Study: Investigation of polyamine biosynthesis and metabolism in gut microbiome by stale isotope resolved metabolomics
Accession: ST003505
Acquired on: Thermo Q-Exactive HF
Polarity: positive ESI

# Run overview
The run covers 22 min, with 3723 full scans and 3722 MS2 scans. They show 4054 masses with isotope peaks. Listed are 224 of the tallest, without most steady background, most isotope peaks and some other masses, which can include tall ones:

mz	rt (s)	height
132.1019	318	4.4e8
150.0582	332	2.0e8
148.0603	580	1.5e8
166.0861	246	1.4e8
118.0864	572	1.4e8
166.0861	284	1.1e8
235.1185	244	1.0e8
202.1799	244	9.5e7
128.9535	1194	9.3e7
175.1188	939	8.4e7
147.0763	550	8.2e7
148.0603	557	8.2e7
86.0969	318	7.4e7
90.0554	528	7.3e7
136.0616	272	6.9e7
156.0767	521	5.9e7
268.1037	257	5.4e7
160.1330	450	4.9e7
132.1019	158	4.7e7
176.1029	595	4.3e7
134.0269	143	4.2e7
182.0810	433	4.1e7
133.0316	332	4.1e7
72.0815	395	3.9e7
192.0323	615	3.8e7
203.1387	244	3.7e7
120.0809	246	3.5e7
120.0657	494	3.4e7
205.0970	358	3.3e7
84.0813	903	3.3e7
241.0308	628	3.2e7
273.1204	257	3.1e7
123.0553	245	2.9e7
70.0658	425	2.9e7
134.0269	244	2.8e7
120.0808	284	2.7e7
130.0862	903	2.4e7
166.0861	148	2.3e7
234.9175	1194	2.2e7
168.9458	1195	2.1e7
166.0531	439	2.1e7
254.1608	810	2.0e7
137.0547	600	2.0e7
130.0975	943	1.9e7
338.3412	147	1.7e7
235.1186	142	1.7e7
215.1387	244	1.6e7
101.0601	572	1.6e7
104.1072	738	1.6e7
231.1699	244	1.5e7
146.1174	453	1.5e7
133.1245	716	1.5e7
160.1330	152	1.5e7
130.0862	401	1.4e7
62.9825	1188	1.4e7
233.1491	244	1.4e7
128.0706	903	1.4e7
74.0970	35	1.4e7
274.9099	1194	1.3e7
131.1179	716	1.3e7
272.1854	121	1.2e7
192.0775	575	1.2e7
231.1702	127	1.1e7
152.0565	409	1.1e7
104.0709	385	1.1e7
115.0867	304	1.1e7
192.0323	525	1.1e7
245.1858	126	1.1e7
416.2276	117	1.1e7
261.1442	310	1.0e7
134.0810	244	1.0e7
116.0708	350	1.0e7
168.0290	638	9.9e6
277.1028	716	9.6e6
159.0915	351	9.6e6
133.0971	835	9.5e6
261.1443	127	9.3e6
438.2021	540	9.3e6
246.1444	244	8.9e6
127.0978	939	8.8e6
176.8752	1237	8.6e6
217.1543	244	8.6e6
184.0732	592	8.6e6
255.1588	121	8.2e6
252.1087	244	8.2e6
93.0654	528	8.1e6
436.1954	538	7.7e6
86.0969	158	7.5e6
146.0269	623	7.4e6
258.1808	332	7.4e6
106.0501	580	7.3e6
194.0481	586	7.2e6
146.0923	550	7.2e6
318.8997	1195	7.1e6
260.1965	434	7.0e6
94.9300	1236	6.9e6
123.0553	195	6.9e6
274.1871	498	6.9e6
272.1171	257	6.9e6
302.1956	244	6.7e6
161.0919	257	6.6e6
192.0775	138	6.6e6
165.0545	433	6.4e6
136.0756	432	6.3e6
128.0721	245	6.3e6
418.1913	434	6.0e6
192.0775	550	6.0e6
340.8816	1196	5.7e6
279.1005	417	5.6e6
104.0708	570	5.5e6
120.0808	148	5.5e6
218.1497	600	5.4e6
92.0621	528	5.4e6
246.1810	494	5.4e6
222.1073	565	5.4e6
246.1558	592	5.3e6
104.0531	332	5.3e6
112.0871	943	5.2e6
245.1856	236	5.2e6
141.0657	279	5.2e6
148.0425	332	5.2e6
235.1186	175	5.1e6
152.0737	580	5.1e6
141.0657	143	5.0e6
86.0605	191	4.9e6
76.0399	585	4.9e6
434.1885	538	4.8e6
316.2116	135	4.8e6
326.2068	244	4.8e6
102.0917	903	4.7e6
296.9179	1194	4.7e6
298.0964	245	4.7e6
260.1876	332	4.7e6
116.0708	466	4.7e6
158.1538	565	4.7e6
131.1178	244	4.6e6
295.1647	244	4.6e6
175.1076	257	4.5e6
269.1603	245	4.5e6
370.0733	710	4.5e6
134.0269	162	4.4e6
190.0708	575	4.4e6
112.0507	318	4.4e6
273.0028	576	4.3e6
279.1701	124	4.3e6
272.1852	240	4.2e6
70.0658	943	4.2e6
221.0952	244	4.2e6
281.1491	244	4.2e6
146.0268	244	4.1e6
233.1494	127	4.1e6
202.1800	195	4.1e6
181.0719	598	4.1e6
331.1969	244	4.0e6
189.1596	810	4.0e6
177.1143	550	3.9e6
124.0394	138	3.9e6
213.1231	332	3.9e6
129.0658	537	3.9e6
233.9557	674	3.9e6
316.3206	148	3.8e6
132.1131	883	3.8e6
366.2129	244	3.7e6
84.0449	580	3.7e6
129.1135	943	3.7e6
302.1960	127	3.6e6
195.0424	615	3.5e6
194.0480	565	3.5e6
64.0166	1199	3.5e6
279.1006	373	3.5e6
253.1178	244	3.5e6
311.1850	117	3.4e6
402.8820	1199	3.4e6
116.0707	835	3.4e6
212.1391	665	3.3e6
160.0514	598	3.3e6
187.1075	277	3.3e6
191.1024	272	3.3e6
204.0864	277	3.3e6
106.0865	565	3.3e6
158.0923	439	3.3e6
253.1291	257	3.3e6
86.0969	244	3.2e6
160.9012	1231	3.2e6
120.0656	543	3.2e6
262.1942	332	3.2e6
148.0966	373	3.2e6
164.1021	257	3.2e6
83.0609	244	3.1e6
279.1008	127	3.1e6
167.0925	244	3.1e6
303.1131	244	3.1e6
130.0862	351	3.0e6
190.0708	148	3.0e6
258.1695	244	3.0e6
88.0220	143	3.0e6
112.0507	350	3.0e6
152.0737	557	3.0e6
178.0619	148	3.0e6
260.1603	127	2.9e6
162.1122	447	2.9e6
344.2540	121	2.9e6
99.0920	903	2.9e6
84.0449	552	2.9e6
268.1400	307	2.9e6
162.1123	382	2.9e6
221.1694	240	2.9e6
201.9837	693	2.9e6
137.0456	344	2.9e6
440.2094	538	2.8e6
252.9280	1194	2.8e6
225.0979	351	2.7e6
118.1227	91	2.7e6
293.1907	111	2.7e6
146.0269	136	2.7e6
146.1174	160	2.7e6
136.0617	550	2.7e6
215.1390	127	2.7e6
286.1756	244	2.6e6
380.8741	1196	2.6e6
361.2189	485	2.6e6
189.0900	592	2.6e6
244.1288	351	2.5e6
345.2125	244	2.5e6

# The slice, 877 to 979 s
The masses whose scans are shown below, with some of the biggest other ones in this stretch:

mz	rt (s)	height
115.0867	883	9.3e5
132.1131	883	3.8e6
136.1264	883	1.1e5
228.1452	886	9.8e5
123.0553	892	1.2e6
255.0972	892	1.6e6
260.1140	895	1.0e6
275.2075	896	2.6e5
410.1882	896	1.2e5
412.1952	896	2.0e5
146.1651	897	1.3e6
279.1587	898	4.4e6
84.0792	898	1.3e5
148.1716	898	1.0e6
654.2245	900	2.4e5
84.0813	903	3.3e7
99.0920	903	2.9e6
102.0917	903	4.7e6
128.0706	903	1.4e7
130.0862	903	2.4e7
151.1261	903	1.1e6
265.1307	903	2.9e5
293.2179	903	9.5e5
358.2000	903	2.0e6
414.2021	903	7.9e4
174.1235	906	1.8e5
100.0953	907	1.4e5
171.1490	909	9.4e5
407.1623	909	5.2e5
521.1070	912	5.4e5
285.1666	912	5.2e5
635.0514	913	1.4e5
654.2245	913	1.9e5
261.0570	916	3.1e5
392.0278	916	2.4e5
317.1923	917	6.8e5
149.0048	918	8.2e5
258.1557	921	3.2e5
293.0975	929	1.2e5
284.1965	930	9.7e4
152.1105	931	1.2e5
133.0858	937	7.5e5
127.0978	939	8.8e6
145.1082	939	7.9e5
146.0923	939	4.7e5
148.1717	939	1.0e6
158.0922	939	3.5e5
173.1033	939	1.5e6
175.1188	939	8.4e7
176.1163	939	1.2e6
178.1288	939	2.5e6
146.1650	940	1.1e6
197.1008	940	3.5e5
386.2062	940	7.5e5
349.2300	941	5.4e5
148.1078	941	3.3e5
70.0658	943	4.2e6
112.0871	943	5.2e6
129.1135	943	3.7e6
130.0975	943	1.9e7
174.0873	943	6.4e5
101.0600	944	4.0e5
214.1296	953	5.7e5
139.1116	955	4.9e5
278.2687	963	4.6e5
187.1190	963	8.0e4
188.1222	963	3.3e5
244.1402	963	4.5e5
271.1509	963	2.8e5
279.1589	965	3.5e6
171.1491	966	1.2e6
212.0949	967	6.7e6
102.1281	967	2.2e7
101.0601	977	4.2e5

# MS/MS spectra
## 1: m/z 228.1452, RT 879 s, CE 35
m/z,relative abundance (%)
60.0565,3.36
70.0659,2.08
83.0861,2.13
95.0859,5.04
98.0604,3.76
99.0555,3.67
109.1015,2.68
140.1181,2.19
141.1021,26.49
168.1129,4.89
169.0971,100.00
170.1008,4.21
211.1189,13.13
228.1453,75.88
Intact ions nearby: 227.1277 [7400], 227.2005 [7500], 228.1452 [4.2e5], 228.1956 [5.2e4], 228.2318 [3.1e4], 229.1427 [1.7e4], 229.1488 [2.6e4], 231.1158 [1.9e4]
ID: Ion C9H18N5O2+, likely [M+H]+ of C9H17N5O2; structure open. Class: Carboxylic acids and derivatives.
Peak formulas, by exact mass: 141.1021 C7H13N2O+; 168.1129 C8H14N3O+; 169.0971 C8H13N2O2+; 211.1189 C9H15N4O2+; 228.1453 precursor
Candidates for C9H17N5O2 [M+H]+, with the chance of each: 15% CC1NC(=O)C(CCCNC(=N)N)NC1=O (in silico); 3% CCN1C(=O)NC(=O)C1CCCN=C(N)N; 82% other

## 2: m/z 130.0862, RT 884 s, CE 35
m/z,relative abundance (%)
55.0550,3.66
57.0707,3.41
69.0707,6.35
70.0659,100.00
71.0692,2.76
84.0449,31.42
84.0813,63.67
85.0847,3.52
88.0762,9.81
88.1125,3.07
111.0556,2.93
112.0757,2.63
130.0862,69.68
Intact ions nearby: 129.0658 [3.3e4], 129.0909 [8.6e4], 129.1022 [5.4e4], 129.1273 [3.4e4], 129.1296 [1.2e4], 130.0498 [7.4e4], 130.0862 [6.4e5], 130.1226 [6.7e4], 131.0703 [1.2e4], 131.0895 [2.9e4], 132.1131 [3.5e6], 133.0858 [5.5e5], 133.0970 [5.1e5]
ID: Ion C6H12NO2+, likely [M+H]+ of C6H11NO2; structure open.
Peak formulas, by exact mass: 69.0707 C5H9+; 70.0659 C4H8N+; 84.0449 C4H6NO+; 84.0813 C5H10N+; 88.0762 C4H10NO+; 130.0862 precursor
Candidates for C6H11NO2 [M+H]+, with the chance of each: 6% 3-iminohexanoic acid, CCCC(=N)CC(=O)O; 4% 5-iminohexanoic acid, CC(=N)CCCC(=O)O; 4% O=C(O)CC1CCCN1; 86% other

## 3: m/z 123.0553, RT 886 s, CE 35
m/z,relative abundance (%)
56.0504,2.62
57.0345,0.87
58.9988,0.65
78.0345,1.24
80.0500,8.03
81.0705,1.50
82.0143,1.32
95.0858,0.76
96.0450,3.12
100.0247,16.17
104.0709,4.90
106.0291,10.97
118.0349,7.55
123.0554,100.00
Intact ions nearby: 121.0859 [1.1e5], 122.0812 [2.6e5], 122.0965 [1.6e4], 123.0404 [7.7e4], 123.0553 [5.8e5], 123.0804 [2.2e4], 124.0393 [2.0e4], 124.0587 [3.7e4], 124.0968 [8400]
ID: The ion is C6H7N2O+.

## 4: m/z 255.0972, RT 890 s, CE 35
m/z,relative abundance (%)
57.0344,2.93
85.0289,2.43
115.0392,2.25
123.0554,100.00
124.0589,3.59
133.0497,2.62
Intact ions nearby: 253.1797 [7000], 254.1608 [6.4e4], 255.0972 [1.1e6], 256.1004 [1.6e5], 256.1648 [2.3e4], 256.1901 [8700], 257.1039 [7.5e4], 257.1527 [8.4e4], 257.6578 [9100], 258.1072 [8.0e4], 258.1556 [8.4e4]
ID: [M]+ of Nicotinamide riboside (C11H15N2O5); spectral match. C1(O)C(O)C(CO)OC1[n+]1cccc(C(N)=O)c1.
Peak formulas, by exact mass: 57.0344 C3H5O+; 85.0289 C4H5O2+; 115.0392 C5H7O3+; 123.0554 C6H7N2O+; 133.0497 C5H9O4+ from *C1OC(CO)C(O)C1O

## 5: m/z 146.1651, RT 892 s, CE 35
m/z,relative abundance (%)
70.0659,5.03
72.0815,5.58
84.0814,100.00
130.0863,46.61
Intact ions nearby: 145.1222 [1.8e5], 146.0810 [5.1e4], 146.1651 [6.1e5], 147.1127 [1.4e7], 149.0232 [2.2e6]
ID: [M+H]+ of C7H19N3; best candidate, uncertain: spermidine, NCCCCNCCCN. Much of the strong signal is not assigned to this ion.

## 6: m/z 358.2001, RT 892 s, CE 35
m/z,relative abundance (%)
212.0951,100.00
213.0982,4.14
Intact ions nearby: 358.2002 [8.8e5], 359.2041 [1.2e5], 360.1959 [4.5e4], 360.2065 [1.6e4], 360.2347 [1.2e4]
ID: Unknown.

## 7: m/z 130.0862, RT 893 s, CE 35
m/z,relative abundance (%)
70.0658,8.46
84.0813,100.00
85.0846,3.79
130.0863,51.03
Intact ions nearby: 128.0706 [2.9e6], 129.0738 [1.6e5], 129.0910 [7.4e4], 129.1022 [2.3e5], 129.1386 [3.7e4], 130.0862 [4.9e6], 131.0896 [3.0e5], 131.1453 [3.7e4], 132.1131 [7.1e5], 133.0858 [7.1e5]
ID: [M+H]+ of C6H11NO2; best candidate, uncertain: Pipecolic acid, O=C(O)C1CCCCN1. Class: Carboxylic acids and derivatives.
Peak formulas, by exact mass: 70.0658 C4H8N+; 84.0813 C5H10N+; 130.0863 precursor
Candidates for C6H11NO2 [M+H]+, with the chance of each: 61% Pipecolic acid, O=C(O)C1CCCCN1; 39% other

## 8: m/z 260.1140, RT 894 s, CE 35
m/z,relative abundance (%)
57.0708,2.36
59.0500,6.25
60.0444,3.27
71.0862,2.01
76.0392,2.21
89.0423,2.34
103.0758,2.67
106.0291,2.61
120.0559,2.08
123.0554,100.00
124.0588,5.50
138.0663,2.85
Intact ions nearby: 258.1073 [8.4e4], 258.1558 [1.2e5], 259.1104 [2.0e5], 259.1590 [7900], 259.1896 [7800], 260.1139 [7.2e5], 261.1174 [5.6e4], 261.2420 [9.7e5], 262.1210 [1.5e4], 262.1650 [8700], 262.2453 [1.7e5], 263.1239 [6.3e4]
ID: Ion C12H14N5O2+, likely [M+H]+ of C12H13N5O2; structure open. Class: Pyridines and derivatives.
Peak formulas, by exact mass: 59.0500 C3H7O+; 123.0554 C6H7N2O+

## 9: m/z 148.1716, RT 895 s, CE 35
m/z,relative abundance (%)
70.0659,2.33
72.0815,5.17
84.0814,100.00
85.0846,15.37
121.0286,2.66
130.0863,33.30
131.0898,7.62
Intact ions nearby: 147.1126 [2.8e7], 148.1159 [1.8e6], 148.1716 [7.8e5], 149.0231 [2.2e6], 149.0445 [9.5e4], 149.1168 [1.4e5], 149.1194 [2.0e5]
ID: Unknown. The spectrum may be mixed.

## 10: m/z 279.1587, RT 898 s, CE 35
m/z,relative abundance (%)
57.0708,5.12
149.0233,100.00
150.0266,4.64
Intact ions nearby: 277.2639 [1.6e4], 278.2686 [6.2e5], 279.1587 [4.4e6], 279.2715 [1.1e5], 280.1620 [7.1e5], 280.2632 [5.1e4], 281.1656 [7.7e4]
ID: [M+H]+ of C16H22O4; a weak lead is Dibutyl phthalate, CCCCOC(=O)c1ccccc1C(=O)OCCCC or something close to it. Class: Benzene and substituted derivatives.
Peak formulas, by exact mass: 57.0708 C4H9+; 149.0233 C8H5O3+

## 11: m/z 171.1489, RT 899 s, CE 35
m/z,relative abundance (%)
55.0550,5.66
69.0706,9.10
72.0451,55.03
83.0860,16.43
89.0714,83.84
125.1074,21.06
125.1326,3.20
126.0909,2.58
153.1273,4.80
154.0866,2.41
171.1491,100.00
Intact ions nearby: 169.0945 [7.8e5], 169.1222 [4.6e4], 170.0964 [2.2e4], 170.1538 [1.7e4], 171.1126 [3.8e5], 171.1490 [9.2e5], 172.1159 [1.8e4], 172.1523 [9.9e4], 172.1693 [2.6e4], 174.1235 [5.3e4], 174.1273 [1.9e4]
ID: Ion C9H19N2O+, likely [M+H]+ of C9H18N2O; structure open.
Peak formulas, by exact mass: 55.0550 C4H7+; 69.0706 C5H9+; 72.0451 C3H6NO+; 83.0860 C6H11+; 89.0714 C3H9N2O+; 125.1074 C7H13N2+; 171.1491 precursor
Candidates for C9H18N2O [M+H]+, with the chance of each: 27% 3-Cyclohexyl-1,1-dimethylurea, CN(C)C(=O)NC1CCCCC1; 73% other

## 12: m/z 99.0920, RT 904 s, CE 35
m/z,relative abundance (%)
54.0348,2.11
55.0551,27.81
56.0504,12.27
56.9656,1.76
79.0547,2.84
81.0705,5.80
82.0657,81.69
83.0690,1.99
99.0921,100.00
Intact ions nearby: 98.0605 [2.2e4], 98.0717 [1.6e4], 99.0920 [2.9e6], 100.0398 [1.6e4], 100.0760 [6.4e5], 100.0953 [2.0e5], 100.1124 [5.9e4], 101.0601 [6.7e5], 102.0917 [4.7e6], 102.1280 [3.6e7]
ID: The ion is C5H11N2+. Class: Organonitrogen compounds.
Peak formulas, by exact mass: 55.0551 C4H7+; 56.0504 C3H6N+; 82.0657 C5H8N+; 99.0921 precursor
Candidates for C5H10N2 [M+H]+, with the chance of each: 44% 5-aminopentanenitrile, N#CCCCCN; 56% other

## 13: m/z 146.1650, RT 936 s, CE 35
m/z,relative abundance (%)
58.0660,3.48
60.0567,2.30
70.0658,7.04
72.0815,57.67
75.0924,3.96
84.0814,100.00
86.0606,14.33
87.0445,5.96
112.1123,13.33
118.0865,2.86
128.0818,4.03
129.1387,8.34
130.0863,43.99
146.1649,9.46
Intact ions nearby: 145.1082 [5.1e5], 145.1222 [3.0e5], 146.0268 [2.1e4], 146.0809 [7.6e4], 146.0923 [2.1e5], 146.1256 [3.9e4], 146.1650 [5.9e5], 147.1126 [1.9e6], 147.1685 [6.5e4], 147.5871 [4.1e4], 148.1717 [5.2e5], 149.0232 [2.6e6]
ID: The ion is C7H20N3+. Much of the strong signal is not assigned to this ion.

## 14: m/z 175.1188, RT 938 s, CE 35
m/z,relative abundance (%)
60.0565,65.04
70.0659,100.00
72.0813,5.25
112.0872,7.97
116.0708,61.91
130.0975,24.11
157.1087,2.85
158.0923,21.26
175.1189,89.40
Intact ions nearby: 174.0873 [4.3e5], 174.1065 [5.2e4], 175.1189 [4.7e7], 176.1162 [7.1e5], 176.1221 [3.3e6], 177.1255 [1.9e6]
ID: [M+H]+ of C6H14N4O2; best candidate, uncertain: Arginine, NC(N)=NCCCC(N)C(=O)O. Class: Carboxylic acids and derivatives.
Peak formulas, by exact mass: 70.0659 C4H8N+; 72.0813 C4H10N+; 112.0872 C5H10N3+; 116.0708 C5H10NO2+; 130.0975 C5H12N3O+; 158.0923 C6H12N3O2+; 175.1189 precursor
Candidates for C6H14N4O2 [M+H]+, with the chance of each: 70% Arginine, NC(N)=NCCCC(N)C(=O)O; 30% other

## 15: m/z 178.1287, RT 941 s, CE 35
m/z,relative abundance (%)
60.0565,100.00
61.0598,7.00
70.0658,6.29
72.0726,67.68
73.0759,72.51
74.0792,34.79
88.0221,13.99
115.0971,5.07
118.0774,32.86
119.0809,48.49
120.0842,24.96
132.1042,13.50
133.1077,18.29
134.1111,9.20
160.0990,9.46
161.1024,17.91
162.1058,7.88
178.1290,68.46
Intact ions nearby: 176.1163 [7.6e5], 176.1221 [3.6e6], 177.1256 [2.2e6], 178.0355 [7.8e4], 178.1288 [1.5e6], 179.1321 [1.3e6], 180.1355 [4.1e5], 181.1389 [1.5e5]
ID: Neutral losses: NH3 to 161.1024, CH3NO to 133.1077. Fragments with one fitting formula: 73.0759 C3H9N2+.

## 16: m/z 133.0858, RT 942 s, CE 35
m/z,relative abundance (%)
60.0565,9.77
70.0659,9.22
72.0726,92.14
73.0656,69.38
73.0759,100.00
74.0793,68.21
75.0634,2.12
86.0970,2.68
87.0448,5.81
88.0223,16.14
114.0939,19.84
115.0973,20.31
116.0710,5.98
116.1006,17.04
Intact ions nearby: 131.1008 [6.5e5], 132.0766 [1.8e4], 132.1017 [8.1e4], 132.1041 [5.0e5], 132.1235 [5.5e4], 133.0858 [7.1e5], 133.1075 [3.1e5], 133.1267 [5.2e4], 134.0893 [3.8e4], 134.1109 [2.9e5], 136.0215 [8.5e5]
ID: Ion C6H13O3+, likely [M+H]+ of C6H12O3; structure open. Much of the strong signal is not assigned to this ion.

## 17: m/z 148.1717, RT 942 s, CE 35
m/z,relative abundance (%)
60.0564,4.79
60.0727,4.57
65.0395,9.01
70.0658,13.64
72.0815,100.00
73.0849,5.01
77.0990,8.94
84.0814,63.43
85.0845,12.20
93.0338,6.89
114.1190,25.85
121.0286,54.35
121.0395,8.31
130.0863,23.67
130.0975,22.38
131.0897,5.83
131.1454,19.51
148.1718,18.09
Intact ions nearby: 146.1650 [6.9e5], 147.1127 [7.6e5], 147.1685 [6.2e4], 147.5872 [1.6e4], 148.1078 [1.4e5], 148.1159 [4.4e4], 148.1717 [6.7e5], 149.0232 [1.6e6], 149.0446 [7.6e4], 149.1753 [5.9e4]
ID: The ion is C7H20N3+. What was isolated is the M+2 isotope of that ion.

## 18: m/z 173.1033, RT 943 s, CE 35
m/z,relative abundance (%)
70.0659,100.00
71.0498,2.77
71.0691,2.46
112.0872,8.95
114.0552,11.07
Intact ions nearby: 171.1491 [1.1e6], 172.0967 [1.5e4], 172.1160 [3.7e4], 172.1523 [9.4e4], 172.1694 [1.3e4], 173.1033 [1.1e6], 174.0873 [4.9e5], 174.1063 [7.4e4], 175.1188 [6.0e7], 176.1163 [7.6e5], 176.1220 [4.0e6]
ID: Ion C6H13N4O2+, likely [M+H]+ of C6H12N4O2; structure open.
Peak formulas, by exact mass: 70.0659 C4H8N+; 112.0872 C5H10N3+; 114.0552 C5H8NO2+

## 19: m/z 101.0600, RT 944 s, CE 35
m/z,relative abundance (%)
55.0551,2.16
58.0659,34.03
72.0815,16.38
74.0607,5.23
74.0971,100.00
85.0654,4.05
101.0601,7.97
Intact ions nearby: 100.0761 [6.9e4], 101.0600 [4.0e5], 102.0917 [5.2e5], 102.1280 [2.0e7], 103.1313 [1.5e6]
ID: Not annotated.

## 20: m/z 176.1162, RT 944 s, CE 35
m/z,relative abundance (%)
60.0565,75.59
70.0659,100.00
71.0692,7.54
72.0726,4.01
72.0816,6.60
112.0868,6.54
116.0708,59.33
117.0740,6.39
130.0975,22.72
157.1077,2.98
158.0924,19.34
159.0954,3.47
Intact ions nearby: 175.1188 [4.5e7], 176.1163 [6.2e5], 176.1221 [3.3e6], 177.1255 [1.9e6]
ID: Fragments with one fitting formula: 130.0975 C5H12N3O+, 116.0708 C5H10NO2+, 112.0868 C5H10N3+. The spectrum may be mixed.

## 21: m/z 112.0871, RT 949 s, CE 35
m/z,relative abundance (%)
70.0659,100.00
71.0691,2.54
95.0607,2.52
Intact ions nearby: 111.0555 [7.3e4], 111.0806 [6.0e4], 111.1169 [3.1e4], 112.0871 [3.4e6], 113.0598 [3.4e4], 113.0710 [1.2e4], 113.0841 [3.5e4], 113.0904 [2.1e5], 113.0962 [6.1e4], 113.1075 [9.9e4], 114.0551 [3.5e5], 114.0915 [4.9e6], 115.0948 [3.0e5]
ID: The ion is C5H10N3+.
Peak formulas, by exact mass: 70.0659 C4H8N+
Candidates for C5H9N3 [M+H]+, with the chance of each: 37% 2,5-dihydropyrrole-1-carboximidamide, N=C(N)N1CC=CC1; 24% pyrrolidin-2-ylcyanamide, N#CNC1CCCN1; 39% other

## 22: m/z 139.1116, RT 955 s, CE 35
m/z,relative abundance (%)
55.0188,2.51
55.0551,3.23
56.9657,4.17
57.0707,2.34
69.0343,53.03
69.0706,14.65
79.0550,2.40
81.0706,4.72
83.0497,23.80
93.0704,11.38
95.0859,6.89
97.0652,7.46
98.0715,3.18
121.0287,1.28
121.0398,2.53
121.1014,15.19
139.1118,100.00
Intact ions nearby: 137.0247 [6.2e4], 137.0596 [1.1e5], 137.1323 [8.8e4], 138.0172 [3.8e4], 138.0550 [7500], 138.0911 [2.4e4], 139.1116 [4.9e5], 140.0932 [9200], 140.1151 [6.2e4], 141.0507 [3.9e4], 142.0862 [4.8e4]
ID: [M+H]+ of C9H14O; best candidate, uncertain: Isophorone, CC1=CC(=O)CC(C)(C)C1. Class: Organooxygen compounds.
Peak formulas, by exact mass: 55.0188 C3H3O+; 55.0551 C4H7+; 57.0707 C4H9+; 69.0343 C4H5O+; 69.0706 C5H9+; 79.0550 C6H7+; 81.0706 C6H9+; 83.0497 C5H7O+; 93.0704 C7H9+; 95.0859 C7H11+; 97.0652 C6H9O+; 121.1014 C9H13+; 139.1118 precursor
Candidates for C9H14O [M+H]+, with the chance of each: 50% Isophorone, CC1=CC(=O)CC(C)(C)C1; 8% 4-ethyl-3,4-dimethylcyclopent-2-en-1-one, CCC1(C)CC(=O)C=C1C; 5% 2-ethylidene-4,4-dimethylcyclopentan-1-one, CC=C1CC(C)(C)CC1=O; 4% 5-ethyl-3-methylcyclohex-2-en-1-one, CCC1CC(=O)C=C(C)C1; 4% 3,6-dimethylcyclohept-2-en-1-one, CC1=CC(=O)CC(C)CC1; 29% other

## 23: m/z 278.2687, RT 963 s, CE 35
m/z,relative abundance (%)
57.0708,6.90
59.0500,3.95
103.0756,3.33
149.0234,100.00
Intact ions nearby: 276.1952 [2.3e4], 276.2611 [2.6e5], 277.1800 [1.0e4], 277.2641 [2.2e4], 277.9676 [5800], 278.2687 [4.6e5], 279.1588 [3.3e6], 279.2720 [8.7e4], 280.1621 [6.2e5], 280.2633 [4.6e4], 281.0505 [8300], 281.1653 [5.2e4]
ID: The ion is C15H36NO3+. Another ion of the same compound would help confirm this.

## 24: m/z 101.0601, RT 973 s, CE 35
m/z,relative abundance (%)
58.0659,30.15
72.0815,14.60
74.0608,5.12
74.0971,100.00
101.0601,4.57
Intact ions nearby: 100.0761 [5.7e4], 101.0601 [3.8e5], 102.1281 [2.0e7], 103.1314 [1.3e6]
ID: Not annotated.

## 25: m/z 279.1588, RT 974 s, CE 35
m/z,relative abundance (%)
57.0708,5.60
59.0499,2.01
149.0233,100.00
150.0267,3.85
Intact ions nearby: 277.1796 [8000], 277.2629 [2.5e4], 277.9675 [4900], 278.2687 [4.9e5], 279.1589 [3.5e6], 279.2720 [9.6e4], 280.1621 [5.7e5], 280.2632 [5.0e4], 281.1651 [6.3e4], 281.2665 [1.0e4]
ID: [M+H]+ of C16H22O4; a weak lead is Dibutyl phthalate, CCCCOC(=O)c1ccccc1C(=O)OCCCC or something close to it. Class: Benzene and substituted derivatives.
Peak formulas, by exact mass: 57.0708 C4H9+; 149.0233 C8H5O3+

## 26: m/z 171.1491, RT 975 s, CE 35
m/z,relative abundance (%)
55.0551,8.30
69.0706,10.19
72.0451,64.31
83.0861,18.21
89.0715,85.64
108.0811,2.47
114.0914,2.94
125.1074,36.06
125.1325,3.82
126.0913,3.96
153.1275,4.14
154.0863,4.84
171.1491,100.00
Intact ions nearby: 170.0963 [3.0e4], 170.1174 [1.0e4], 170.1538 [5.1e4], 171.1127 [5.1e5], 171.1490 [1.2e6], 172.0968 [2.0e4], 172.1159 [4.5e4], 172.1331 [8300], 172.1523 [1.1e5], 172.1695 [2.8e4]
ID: Ion C9H19N2O+, likely [M+H]+ of C9H18N2O; structure open.
Peak formulas, by exact mass: 55.0551 C4H7+; 69.0706 C5H9+; 72.0451 C3H6NO+; 83.0861 C6H11+; 89.0715 C3H9N2O+; 125.1074 C7H13N2+; 126.0913 C7H12NO+; 171.1491 precursor
Candidates for C9H18N2O [M+H]+, with the chance of each: 27% 3-Cyclohexyl-1,1-dimethylurea, CN(C)C(=O)NC1CCCCC1; 73% other

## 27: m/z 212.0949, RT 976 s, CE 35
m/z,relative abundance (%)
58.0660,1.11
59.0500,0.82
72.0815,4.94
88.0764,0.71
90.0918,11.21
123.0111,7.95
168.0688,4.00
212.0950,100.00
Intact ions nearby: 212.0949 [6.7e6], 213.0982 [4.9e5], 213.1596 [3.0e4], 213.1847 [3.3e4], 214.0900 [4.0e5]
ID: The ion is C7H18NO4S+. Class: Organic sulfonic acids and derivatives.
Peak formulas, by exact mass: 58.0660 C3H8N+; 59.0500 C3H7O+; 72.0815 C4H10N+; 88.0764 C4H10NO+; 90.0918 C4H12NO+; 123.0111 C3H7O3S+; 168.0688 C5H14NO3S+; 212.0950 precursor

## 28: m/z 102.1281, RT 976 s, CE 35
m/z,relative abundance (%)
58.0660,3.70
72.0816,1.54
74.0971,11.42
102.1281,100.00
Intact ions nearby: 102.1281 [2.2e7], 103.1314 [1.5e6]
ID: [M+H]+ of C6H15N, probably Triethylamine, CCN(CC)CC. Class: Organonitrogen compounds.
Peak formulas, by exact mass: 58.0660 C3H8N+; 72.0816 C4H10N+; 74.0971 C4H12N+; 102.1281 precursor
Candidates for C6H15N [M+H]+, with the chance of each: 77% Triethylamine, CCN(CC)CC; 23% other

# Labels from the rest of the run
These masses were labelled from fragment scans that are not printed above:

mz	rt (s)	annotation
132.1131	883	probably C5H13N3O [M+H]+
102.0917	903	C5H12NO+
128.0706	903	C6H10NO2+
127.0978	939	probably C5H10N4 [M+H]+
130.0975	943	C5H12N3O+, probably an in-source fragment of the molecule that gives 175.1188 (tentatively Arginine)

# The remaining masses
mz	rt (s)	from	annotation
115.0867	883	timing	probably [M+H-NH3]+ of the molecule that gives 132.1131 (C5H13N3O)
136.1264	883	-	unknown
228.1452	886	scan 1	probably C9H17N5O2 [M+H]+
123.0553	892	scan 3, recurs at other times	probably C6H7N2O+ (perhaps background, or a peak's tail)
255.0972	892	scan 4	putatively Nicotinamide riboside, C11H15N2O5 [M]+
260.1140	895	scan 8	probably C12H13N5O2 [M+H]+
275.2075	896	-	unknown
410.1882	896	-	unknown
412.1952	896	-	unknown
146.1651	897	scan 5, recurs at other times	tentatively spermidine, C7H19N3 [M+H]+ (the spectrum may be mixed) (perhaps background, or a peak's tail)
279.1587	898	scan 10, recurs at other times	tentatively Dibutyl phthalate or an isomer, C16H22O4 [M+H]+, usually a lab contaminant (perhaps background, or a peak's tail)
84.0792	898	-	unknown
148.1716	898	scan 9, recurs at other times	unknown (perhaps background, or a peak's tail)
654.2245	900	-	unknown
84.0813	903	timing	probably an in-source fragment of the molecule that gives 130.0862 (tentatively Pipecolic acid)
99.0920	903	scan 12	C5H11N2+
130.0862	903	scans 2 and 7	tentatively Pipecolic acid, C6H11NO2 [M+H]+
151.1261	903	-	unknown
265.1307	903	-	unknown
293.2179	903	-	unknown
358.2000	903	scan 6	unknown
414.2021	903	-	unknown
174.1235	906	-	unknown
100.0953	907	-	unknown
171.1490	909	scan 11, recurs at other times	probably C9H18N2O [M+H]+ (perhaps background, or a peak's tail)
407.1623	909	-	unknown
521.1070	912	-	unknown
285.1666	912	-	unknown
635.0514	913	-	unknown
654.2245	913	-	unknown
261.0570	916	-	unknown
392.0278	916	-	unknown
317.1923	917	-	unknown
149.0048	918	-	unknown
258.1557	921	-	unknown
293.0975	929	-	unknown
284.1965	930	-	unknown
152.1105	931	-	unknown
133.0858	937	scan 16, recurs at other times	probably C6H12O3 [M+H]+ (the spectrum may be mixed) (perhaps background, or a peak's tail)
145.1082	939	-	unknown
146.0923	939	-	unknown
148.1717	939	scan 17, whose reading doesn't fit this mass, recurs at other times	unknown (perhaps background, or a peak's tail)
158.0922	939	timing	probably [M+H-NH3]+ of the molecule that gives 175.1188 (tentatively Arginine)
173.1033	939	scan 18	probably C6H12N4O2 [M+H]+
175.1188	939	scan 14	tentatively Arginine, C6H14N4O2 [M+H]+
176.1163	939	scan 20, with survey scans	probably an isotope peak of 175.1188
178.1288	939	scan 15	unknown
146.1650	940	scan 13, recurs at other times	probably C7H20N3+ (the spectrum may be mixed) (perhaps background, or a peak's tail)
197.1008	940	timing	probably [M+Na]+ of the molecule that gives 175.1188 (tentatively Arginine)
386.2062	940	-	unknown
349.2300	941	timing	probably [2M+H]+ of the molecule that gives 175.1188 (tentatively Arginine)
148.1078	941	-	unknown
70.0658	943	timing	probably an in-source fragment of the molecule that gives 175.1188 (tentatively Arginine)
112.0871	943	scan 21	C5H10N3+
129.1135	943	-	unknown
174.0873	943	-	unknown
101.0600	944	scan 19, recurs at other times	unknown (perhaps background, or a peak's tail)
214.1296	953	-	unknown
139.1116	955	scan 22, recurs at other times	tentatively Isophorone, C9H14O [M+H]+ (perhaps background, or a peak's tail)
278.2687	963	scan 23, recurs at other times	probably C15H36NO3+ (perhaps background, or a peak's tail)
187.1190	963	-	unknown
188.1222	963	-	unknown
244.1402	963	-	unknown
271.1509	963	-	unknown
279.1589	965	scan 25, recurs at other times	tentatively Dibutyl phthalate or an isomer, C16H22O4 [M+H]+, usually a lab contaminant (perhaps background, or a peak's tail)
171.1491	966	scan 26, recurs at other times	probably C9H18N2O [M+H]+ (perhaps background, or a peak's tail)
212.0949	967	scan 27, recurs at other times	C7H18NO4S+ (perhaps background, or a peak's tail)
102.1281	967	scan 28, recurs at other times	likely Triethylamine, C6H15N [M+H]+, usually a lab contaminant (perhaps background, or a peak's tail)
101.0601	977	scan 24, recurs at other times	unknown (perhaps background, or a peak's tail)

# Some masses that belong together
- At 883 s, 2 masses probably come from one molecule, C5H13N3O: 132.1131 [M+H]+ and 115.0867 [M+H-NH3]+.
- At 903 s, 2 masses probably come from one molecule, tentatively Pipecolic acid (C6H11NO2): 130.0862 [M+H]+ and 84.0813 fragment.
- At 939 s, 6 masses probably come from one molecule, tentatively Arginine (C6H14N4O2): 175.1188 [M+H]+, 197.1008 [M+Na]+, 349.2300 [2M+H]+, 158.0922 [M+H-NH3]+, 70.0658 fragment and 130.0975 fragment.